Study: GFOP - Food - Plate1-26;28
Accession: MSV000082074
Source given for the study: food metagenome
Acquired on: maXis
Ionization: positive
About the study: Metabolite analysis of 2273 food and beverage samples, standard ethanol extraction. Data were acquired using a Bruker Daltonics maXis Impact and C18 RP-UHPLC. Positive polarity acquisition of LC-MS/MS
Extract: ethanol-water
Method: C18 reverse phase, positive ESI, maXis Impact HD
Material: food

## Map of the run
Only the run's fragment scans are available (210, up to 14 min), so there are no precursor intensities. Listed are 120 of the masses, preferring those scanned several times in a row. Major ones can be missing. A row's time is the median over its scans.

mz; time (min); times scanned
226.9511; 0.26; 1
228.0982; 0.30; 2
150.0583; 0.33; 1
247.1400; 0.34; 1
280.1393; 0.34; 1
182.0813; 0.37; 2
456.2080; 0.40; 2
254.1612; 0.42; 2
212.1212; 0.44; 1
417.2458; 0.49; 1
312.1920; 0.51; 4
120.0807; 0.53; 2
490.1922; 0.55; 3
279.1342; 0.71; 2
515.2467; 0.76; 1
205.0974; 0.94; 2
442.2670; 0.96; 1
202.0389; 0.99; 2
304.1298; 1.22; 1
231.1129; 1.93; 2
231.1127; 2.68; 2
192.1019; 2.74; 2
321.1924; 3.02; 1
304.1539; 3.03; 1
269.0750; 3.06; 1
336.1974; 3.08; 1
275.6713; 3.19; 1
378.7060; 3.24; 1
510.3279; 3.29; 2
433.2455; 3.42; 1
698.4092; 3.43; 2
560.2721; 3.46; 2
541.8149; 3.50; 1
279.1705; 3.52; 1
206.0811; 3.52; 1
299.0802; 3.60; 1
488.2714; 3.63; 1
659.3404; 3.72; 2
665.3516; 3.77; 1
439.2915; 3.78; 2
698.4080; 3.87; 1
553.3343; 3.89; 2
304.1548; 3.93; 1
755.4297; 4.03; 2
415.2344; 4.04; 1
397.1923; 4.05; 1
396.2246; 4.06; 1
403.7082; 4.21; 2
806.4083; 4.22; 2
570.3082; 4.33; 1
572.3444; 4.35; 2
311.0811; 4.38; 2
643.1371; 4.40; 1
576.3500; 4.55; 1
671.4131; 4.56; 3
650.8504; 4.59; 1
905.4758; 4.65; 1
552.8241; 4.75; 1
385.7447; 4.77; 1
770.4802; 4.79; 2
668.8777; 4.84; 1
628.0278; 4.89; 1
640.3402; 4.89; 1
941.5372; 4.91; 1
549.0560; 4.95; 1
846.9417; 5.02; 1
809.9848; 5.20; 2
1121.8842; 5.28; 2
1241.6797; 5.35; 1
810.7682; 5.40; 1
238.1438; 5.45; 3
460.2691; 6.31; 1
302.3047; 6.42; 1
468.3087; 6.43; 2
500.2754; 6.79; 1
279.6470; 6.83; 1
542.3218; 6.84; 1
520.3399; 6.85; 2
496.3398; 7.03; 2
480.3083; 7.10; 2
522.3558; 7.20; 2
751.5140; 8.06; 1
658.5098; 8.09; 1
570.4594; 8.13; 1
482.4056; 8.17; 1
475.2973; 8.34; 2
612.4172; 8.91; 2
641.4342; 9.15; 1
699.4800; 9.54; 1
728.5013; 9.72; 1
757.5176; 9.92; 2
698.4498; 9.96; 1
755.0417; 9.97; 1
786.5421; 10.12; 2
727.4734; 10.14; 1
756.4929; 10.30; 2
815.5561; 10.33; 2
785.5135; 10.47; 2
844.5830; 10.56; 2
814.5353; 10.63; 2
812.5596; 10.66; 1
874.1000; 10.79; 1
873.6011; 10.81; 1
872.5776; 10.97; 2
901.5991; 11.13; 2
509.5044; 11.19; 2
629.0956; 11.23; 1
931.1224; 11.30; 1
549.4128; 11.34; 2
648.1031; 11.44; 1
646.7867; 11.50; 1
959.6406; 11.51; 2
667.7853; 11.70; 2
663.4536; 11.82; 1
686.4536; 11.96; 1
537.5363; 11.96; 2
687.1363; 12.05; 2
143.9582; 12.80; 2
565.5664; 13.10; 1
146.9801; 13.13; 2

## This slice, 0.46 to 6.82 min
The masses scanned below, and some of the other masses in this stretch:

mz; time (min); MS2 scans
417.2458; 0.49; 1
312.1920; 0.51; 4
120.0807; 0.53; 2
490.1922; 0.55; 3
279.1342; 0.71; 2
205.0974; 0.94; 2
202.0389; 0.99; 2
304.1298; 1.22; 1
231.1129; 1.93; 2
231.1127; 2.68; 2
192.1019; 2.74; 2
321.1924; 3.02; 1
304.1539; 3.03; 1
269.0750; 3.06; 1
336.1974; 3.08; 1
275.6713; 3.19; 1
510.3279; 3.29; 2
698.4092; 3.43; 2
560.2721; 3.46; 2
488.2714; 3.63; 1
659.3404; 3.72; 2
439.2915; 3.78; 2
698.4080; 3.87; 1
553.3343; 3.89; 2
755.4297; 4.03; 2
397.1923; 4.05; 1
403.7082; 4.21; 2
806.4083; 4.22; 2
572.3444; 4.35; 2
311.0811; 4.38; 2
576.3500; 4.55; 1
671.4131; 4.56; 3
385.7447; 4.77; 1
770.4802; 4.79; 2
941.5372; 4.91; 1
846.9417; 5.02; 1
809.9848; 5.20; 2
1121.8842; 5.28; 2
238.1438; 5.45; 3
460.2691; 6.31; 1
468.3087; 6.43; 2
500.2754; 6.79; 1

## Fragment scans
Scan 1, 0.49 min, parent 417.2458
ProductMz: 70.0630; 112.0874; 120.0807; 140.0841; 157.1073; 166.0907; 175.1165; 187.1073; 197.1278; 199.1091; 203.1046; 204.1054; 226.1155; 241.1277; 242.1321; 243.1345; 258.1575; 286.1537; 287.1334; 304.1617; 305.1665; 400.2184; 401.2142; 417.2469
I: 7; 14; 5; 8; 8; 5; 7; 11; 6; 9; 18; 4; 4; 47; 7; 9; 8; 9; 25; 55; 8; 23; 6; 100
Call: Tentatively Arg-Glu-Ile, CCC(C)C(NC(=O)C(CCC(=O)O)NC(=O)C(N)CCCN=C(N)N)C(=O)O or a related isomer (C17H32N6O6, [M+H]+).
Chance of each structure for C17H32N6O6 [M+H]+:
- 15% Arg-Glu-Ile, CCC(C)C(NC(=O)C(CCC(=O)O)NC(=O)C(N)CCCN=C(N)N)C(=O)O
- 10% Arg-Glu-Leu, CC(C)CC(NC(=O)C(CCC(=O)O)NC(=O)C(N)CCCN=C(N)N)C(=O)O
- 75% something else
Assigned peaks:
- 417.2469 C17H33N6O6+ (precursor)
- 401.2142 C16H29N6O6+ loss of CH4
- 400.2184 C17H30N5O6+ loss of NH3
- 304.1617 C11H22N5O5+
- 286.1537 C14H18N6O+•
- 226.1155 C5H16N5O5+
- 203.1046 C9H11N6+
- 197.1278 C10H17N2O2+
- 187.1073 C8H15N2O3+
- 120.0807 C8H10N+
- 112.0874 C5H10N3+

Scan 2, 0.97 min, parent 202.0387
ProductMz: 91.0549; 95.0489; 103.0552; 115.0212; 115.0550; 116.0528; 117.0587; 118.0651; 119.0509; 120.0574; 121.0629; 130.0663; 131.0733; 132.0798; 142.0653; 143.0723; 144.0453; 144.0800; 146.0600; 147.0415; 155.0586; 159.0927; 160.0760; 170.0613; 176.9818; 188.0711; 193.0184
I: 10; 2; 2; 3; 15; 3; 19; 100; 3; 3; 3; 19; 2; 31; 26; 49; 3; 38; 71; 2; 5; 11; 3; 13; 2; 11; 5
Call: No confident match or formula.

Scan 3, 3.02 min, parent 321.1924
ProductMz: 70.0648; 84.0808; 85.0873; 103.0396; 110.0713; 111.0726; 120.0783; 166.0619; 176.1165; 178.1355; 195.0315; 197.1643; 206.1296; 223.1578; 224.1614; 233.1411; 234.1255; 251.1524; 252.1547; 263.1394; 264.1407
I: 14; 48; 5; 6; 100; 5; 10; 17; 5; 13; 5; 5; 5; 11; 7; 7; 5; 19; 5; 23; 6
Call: Tentative composition C16H25N4O3+. This scan alone may not settle the call.
Chance of each structure for C16H24N4O3 [M+H]+:
- 13% CN=C(N)NCCCCNC(=O)C=Cc1ccc(O)c(OC)c1 (in silico)
- 87% something else
Assigned peaks:
- 263.1394 C14H19N2O3+ loss of C2H6N2
- 251.1524 C14H21NO3+•
- 223.1578 C13H21NO2+•
- 206.1296 C11H16N3O+
- 197.1643 C11H21N2O+
- 178.1355 C12H18O+•
- 166.0619 C7H8N3O2+
- 110.0713 C5H8N3+
- 103.0396 C4H7O3+
- 84.0808 C5H10N+
- 70.0648 C4H8N+

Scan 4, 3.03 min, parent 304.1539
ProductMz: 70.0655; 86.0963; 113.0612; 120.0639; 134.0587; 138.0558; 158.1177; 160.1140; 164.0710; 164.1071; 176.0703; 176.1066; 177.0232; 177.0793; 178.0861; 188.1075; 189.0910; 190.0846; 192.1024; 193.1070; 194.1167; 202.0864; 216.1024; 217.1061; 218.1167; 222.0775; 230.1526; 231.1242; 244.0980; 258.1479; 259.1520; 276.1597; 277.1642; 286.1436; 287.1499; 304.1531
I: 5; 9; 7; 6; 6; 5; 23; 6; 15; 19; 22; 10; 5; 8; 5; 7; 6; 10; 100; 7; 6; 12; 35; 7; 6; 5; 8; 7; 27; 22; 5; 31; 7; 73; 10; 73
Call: C17H22NO4+; most likely C17H21NO4 as [M+H]+. No structure assigned.
Chance of each structure for C17H21NO4 [M+H]+:
- 16% CC1=C(C)C2(OC1=O)C(=O)CC1CCCCN3C(=O)CCC132
- 5% CC1CC2CCCC3CC(=O)C=C4NC(=O)C(C)(C1=O)C43O2 (in silico)
- 3% CCC1C2C(CC=CN3C(=O)CCC23)OC12C=C(C)C(=O)O2 (in silico)
- 76% something else
Assigned peaks:
- 304.1531 C17H22NO4+ (precursor)
- 286.1436 C17H20NO3+ loss of H2O
- 276.1597 C16H22NO3+ loss of CO
- 218.1167 C13H16NO2+ loss of C4H6O2
- 216.1024 C13H14NO2+ loss of C4H8O2
- 202.0864 C12H12NO2+
- 194.1167 C11H16NO2+
- 192.1024 C11H14NO2+
- 189.0910 C12H13O2+
- 188.1075 C12H14NO+
- 178.0861 C10H12NO2+
- 176.1066 C11H14NO+
- 176.0703 C10H10NO2+
- 164.1071 C10H14NO+
- 164.0710 C9H10NO2+
- 158.1177 C8H16NO2+
- 138.0558 C7H8NO2+
- 86.0963 C5H12N+
- 70.0655 C4H8N+

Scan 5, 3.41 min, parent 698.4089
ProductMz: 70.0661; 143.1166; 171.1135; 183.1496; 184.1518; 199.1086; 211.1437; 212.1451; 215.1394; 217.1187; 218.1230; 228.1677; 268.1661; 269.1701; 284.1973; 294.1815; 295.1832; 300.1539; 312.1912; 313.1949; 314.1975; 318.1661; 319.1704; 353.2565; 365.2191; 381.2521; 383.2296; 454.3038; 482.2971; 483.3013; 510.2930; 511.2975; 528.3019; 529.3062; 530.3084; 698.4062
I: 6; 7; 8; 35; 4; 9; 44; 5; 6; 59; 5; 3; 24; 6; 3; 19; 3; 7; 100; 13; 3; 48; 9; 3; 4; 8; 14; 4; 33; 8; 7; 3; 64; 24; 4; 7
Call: C32H56N7O10+; most likely C32H55N7O10 as [M+H]+. No structure assigned. Likely class: Polypeptides.
Assigned peaks:
- 698.4062 C32H56N7O10+ (precursor)
- 528.3019 C24H42N5O8+
- 510.2930 C24H40N5O7+
- 383.2296 C18H31N4O5+
- 318.1661 C13H24N3O6+
- 312.1912 C15H26N3O4+
- 294.1815 C15H24N3O3+
- 268.1661 C13H22N3O3+
- 217.1187 C9H17N2O4+
- 215.1394 C10H19N2O3+
- 211.1437 C11H19N2O2+
- 199.1086 C9H15N2O3+
- 183.1496 C10H19N2O+
- 171.1135 C8H15N2O2+
- 70.0661 C4H8N+

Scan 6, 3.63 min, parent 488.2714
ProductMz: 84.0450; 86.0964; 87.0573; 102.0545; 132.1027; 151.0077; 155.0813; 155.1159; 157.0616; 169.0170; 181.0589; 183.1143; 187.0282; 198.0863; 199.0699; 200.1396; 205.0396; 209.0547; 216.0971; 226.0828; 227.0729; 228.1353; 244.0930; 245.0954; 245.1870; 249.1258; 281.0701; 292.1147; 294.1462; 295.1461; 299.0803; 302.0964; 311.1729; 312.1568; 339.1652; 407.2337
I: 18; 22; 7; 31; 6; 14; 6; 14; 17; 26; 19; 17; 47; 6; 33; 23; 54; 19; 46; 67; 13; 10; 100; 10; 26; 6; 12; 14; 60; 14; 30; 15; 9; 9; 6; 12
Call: C21H38N5O8+; most likely C21H37N5O8 as [M+H]+. No structure assigned. Likely class: Polypeptides.
Chance of each structure for C21H37N5O8 [M+H]+:
- 6% CC(C)CC(NC(=O)C(CC(C)C)NC(=O)C(CC(N)=O)NC(=O)C(N)CCC(=O)O)C(=O)O (in silico)
- 5% CCC(C)C(NC(=O)C(CC(N)=O)NC(=O)C(N)CCC(=O)O)C(=O)NC(CC(C)C)C(=O)O (in silico)
- 3% CCC(C)C(NC(=O)C(CC(C)C)NC(=O)C(CC(N)=O)NC(=O)C(N)CCC(=O)O)C(=O)O (in silico)
- 86% something else
Assigned peaks:
- 339.1652 C15H23N4O5+
- 294.1462 C16H22O5+•
- 292.1147 C10H18N3O7+
- 245.1870 C12H25N2O3+
- 244.0930 C9H14N3O5+
- 227.0729 C17H9N+•
- 226.0828 C9H12N3O4+
- 216.0971 C8H14N3O4+
- 209.0547 C7H7N5O3+•
- 200.1396 C9H18N3O2+
- 199.0699 C6H9N5O3+•
- 157.0616 C6H9N2O3+
- 155.0813 C7H11N2O2+
- 132.1027 C6H14NO2+
- 102.0545 C4H8NO2+
- 86.0964 C5H12N+
- 84.0450 C4H6NO+

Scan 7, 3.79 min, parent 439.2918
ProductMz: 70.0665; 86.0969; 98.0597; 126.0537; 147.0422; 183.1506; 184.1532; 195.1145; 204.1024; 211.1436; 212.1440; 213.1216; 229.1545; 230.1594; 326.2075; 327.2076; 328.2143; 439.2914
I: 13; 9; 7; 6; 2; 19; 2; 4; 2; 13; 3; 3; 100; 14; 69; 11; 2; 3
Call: C22H39N4O5+; most likely C22H38N4O5 as [M+H]+. No structure assigned.
Chance of each structure for C22H38N4O5 [M+H]+:
- 9% CC(C)CC(N)C(=O)N1CCCC1C(=O)N1CCCC1C(=O)NC(CC(C)C)C(=O)O
- 7% CCC(C)C(N)C(=O)N1CCCC1C(=O)N1CCCC1C(=O)NC(CC(C)C)C(=O)O (in silico)
- 4% CCC(C)C(NC(=O)C1CCCN1C(=O)C1CCCN1C(=O)C(N)CC(C)C)C(=O)O (in silico)
- 4% CCC(C)C(N)C(=O)N1CCCC1C(=O)N1CCCC1C(=O)NC(C(=O)O)C(C)CC (in silico)
- 76% something else
Assigned peaks:
- 439.2914 C22H39N4O5+ (precursor)
- 327.2076 C20H27N2O2+
- 326.2075 C16H28N3O4+
- 229.1545 C11H21N2O3+
- 211.1436 C11H19N2O2+
- 98.0597 C5H8NO+
- 86.0969 C5H12N+

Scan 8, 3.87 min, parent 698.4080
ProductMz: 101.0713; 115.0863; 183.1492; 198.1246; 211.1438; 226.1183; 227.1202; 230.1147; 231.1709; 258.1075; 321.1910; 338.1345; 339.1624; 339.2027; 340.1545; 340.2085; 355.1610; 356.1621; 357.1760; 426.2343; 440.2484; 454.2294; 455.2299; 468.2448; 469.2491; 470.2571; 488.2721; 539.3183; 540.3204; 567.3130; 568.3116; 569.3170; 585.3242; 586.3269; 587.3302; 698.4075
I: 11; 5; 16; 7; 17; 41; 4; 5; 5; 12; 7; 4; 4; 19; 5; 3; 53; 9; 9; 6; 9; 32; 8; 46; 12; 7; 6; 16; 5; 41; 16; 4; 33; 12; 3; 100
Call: C32H56N7O10+; most likely C32H55N7O10 as [M+H]+. No structure assigned. Likely class: Carboxylic acids and derivatives.
Assigned peaks:
- 698.4075 C32H56N7O10+ (precursor)
- 585.3242 C26H45N6O9+
- 567.3130 C26H43N6O8+
- 539.3183 C25H43N6O7+
- 488.2721 C21H38N5O8+
- 470.2571 C16H36N7O9+
- 468.2448 C21H34N5O7+
- 454.2294 C20H32N5O7+
- 440.2484 C19H38NO10+
- 339.1624 C10H23N6O7+
- 338.1345 C15H20N3O6+
- 258.1075 C8H14N6O4+•
- 231.1709 C11H23N2O3+
- 230.1147 C10H12N7+
- 226.1183 C10H16N3O3+
- 211.1438 C11H19N2O2+
- 198.1246 C9H16N3O2+
- 183.1492 C10H19N2O+
- 115.0863 C5H11N2O+
- 101.0713 C4H9N2O+

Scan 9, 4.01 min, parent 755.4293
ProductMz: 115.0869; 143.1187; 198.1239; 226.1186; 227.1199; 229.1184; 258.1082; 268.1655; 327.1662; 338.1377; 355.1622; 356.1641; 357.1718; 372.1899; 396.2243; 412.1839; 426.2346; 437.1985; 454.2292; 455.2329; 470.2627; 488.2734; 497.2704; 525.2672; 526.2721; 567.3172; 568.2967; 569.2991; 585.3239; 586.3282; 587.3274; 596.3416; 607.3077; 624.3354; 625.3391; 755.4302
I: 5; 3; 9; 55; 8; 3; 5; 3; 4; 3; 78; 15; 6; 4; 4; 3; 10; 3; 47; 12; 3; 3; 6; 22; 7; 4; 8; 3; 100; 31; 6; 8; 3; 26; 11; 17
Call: C34H59N8O11+; most likely C34H58N8O11 as [M+H]+. No structure assigned.
Assigned peaks:
- 755.4302 C34H59N8O11+ (precursor)
- 624.3354 C28H46N7O9+
- 585.3239 C26H45N6O9+
- 525.2672 C23H37N6O8+
- 258.1082 C10H16N3O5+
- 226.1186 C10H16N3O3+
- 198.1239 C9H16N3O2+
- 115.0869 C5H11N2O+

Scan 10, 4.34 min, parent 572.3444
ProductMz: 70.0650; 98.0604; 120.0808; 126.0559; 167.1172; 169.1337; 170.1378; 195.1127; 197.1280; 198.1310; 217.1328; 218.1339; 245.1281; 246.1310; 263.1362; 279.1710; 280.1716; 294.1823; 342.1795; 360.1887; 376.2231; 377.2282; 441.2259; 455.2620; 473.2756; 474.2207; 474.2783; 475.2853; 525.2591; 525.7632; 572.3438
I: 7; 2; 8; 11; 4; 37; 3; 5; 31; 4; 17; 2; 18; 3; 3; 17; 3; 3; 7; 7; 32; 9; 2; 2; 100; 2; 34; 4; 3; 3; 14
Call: Tentatively CC(C)CC(NC(=O)C(Cc1ccccc1)NC(=O)C1CCCN1C(=O)C1CCCN1C(=O)C(N)C(C)C)C(=O)O or a related isomer (C30H45N5O6, [M+H]+).
Assigned peaks:
- 572.3438 C30H46N5O6+ (precursor)
- 473.2756 C25H37N4O5+ loss of C5H9NO
- 376.2231 C20H30N3O4+
- 360.1887 C14H26N5O6+
- 279.1710 C15H23N2O3+
- 245.1281 C14H17N2O2+
- 217.1328 C13H17N2O+
- 197.1280 C10H17N2O2+
- 195.1127 C10H15N2O2+
- 169.1337 C9H17N2O+
- 126.0559 C6H8NO2+
- 120.0808 C8H10N+
- 70.0650 C4H8N+

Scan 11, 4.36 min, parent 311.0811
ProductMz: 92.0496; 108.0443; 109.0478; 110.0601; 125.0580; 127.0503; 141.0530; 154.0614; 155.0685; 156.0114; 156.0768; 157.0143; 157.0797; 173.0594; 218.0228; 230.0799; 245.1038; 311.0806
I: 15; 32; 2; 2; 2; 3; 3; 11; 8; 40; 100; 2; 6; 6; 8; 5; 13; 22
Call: Likely Sulfadimethoxine, COc1cc(NS(=O)(=O)c2ccc(N)cc2)nc(OC)n1 (C12H14N4O4S, [M+H]+). Likely class: Benzene and substituted derivatives.
Chance of each structure for C12H14N4O4S [M+H]+:
- 79% Sulfadimethoxine, COc1cc(NS(=O)(=O)c2ccc(N)cc2)nc(OC)n1
- 9% sulphamoprine, COc1cc(OC)nc(NS(=O)(=O)c2ccc(N)cc2)n1
- 5% Sulfadoxine, COc1ncnc(NS(=O)(=O)c2ccc(N)cc2)c1OC
- 7% something else
Assigned peaks:
- 311.0806 C12H15N4O4S+ (precursor)
- 245.1038 C12H13N4O2+ loss of H2O2S
- 218.0228 C6H8N3O4S+ (*S(=O)(=O)Nc1cc(OC)nc(OC)n1)
- 156.0768 C6H10N3O2+ (*Nc1cc(OC)nc(OC)n1)
- 156.0114 C6H6NO2S+ (*S(=O)(=O)c1ccc(N)cc1)
- 154.0614 C6H8N3O2+ (*Nc1cc(OC)nc(OC)n1)
- 108.0443 C6H6NO+
- 92.0496 C6H6N+ (*c1ccc(N)cc1)

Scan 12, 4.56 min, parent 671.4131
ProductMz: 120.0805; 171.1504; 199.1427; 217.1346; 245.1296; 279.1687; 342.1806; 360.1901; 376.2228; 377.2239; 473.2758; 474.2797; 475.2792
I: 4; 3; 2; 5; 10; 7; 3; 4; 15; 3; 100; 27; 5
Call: Tentatively CC(C)CC(NC(=O)C(Cc1ccccc1)NC(=O)C1CCCN1C(=O)C1CCCN1C(=O)C(NC(=O)C(N)C(C)C)C(C)C)C(=O)O or a related isomer (C35H54N6O7, [M+H]+). Likely class: Polypeptides.
Assigned peaks:
- 473.2758 C25H37N4O5+
- 376.2228 C20H30N3O4+
- 217.1346 C13H17N2O+

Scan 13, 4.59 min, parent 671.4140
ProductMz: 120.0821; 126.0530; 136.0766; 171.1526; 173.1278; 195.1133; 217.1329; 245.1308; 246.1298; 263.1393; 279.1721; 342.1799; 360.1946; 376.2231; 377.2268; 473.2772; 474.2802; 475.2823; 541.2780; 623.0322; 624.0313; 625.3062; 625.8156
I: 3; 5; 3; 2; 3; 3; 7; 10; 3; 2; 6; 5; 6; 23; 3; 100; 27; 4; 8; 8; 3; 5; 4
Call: Tentatively CC(C)CC(NC(=O)C(Cc1ccccc1)NC(=O)C1CCCN1C(=O)C1CCCN1C(=O)C(NC(=O)C(N)C(C)C)C(C)C)C(=O)O or a related isomer (C35H54N6O7, [M+H]+). Likely class: Polypeptides.
Assigned peaks:
- 541.2780 C27H37N6O6+
- 473.2772 C25H37N4O5+
- 376.2231 C20H30N3O4+
- 217.1329 C13H17N2O+

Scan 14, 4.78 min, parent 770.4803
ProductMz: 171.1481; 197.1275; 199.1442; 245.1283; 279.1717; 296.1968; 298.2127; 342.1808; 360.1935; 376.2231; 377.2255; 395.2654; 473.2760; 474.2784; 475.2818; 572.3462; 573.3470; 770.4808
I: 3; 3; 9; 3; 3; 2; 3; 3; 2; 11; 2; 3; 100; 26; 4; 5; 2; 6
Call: C40H64N7O8+; most likely C40H63N7O8 as [M+H]+. No structure assigned. Likely class: Polypeptides.
Chance of each structure for C40H63N7O8 [M+H]+:
- 15% CC(C)CC(NC(=O)C(Cc1ccccc1)NC(=O)C1CCCN1C(=O)C1CCCN1C(=O)C(NC(=O)C(NC(=O)C(N)C(C)C)C(C)C)C(C)C)C(=O)O (in silico)
- 85% something else
Assigned peaks:
- 770.4808 C40H64N7O8+ (precursor)
- 473.2760 C25H37N4O5+
- 199.1442 C10H19N2O2+

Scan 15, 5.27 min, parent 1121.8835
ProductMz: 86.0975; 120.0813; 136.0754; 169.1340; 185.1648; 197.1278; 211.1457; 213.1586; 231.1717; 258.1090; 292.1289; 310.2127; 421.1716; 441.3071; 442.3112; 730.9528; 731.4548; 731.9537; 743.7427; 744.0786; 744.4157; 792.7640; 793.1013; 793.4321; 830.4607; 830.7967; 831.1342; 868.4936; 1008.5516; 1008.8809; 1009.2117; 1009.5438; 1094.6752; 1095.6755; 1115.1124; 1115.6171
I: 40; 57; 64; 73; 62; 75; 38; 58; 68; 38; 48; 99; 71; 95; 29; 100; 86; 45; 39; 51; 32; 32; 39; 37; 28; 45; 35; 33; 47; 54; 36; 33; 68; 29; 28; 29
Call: Low-mass fragments fit 169.1340 C9H17N2O+, 120.0813 C8H10N+. Possible markers: 120.0813 (phenylalanine immonium).

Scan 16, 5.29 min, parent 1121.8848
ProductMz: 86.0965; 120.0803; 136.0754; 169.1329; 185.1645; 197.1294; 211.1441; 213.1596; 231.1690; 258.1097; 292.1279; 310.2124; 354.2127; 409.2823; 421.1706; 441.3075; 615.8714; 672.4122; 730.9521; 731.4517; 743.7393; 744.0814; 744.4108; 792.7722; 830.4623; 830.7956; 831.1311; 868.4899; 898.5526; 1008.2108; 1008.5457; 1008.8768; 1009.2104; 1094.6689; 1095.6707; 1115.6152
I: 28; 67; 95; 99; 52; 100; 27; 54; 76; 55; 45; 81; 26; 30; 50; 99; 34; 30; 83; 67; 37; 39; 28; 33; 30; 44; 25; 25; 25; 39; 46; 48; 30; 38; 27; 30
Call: Low-mass fragments fit 136.0754 C8H10NO+, 120.0803 C8H10N+, 86.0965 C5H12N+. Possible markers: 136.0754 (tyrosine immonium), 120.0803 (phenylalanine immonium), 86.0965 (leucine or isoleucine immonium).

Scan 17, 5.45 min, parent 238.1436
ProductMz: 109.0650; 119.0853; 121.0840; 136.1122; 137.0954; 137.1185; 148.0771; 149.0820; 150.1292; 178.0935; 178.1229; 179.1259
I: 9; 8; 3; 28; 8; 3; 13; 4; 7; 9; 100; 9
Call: C13H20NO3+; most likely C13H19NO3 as [M+H]+. No structure assigned.
Assigned peaks:
- 178.1229 C11H16NO+ loss of C2H4O2
- 137.0954 C9H13O+
- 136.1122 C9H14N+
- 119.0853 C9H11+
- 109.0650 C7H9O+

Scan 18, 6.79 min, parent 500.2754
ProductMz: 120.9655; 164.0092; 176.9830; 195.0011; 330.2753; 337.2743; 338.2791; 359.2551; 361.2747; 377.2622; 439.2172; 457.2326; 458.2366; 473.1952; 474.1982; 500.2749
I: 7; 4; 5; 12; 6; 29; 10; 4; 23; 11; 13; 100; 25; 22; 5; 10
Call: C23H44NNaO7P+; most likely C23H44NO7P as [M+Na]+. No structure assigned. Likely class: Glycerophospholipids.
Assigned peaks:
- 500.2749 C23H44NNaO7P+ (precursor)
- 457.2326 C21H39NaO7P+ loss of C2H5N
- 359.2551 C21H36NaO3+
- 337.2743 C21H37O3+
- 164.0092 C2H8NNaO4P+

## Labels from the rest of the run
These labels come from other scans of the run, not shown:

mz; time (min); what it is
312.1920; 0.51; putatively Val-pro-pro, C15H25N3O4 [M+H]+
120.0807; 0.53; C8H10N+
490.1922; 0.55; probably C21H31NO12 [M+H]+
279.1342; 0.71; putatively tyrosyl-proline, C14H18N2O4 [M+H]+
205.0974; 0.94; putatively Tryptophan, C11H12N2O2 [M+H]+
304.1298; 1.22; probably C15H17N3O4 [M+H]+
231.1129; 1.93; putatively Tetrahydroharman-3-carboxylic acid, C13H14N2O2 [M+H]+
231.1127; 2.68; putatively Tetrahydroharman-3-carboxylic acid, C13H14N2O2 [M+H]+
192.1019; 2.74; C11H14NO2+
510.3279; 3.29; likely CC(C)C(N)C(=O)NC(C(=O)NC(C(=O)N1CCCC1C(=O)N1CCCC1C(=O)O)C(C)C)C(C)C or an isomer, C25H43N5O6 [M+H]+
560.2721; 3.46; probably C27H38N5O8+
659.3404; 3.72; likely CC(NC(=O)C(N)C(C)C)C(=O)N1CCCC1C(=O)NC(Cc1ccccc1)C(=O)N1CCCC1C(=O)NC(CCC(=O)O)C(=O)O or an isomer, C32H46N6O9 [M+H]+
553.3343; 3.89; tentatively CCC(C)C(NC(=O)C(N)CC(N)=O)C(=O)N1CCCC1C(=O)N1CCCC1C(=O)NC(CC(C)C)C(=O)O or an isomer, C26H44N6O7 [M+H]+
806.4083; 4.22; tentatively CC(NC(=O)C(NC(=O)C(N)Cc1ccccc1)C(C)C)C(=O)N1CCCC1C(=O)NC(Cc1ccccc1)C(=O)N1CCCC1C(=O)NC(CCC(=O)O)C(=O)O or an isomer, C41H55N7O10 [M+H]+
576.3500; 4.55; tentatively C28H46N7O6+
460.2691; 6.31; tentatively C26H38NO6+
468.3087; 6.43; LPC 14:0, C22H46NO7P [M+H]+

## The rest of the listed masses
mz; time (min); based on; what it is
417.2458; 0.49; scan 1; tentatively Arg-Glu-Ile or an isomer, C17H32N6O6 [M+H]+
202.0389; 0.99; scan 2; unknown
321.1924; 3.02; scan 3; tentatively C16H25N4O3+
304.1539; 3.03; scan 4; probably C17H21NO4 [M+H]+
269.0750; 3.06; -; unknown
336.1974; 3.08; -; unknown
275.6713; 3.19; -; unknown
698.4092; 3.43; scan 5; probably C32H55N7O10 [M+H]+
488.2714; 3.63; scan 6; probably C21H37N5O8 [M+H]+
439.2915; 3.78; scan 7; probably C22H38N4O5 [M+H]+
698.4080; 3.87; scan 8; probably C32H55N7O10 [M+H]+
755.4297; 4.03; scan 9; probably C34H58N8O11 [M+H]+
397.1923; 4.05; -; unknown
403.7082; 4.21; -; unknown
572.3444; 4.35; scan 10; tentatively CC(C)CC(NC(=O)C(Cc1ccccc1)NC(=O)C1CCCN1C(=O)C1CCCN1C(=O)C(N)C(C)C)C(=O)O or an isomer, C30H45N5O6 [M+H]+
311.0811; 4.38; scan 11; likely Sulfadimethoxine, C12H14N4O4S [M+H]+, often an added standard
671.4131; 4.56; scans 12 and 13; tentatively CC(C)CC(NC(=O)C(Cc1ccccc1)NC(=O)C1CCCN1C(=O)C1CCCN1C(=O)C(NC(=O)C(N)C(C)C)C(C)C)C(=O)O or an isomer, C35H54N6O7 [M+H]+
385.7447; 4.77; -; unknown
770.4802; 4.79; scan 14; probably C40H63N7O8 [M+H]+
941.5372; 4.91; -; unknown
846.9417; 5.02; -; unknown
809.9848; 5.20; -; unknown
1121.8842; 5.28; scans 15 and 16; unknown
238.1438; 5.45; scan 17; probably C13H19NO3 [M+H]+
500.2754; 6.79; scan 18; probably C23H44NO7P [M+Na]+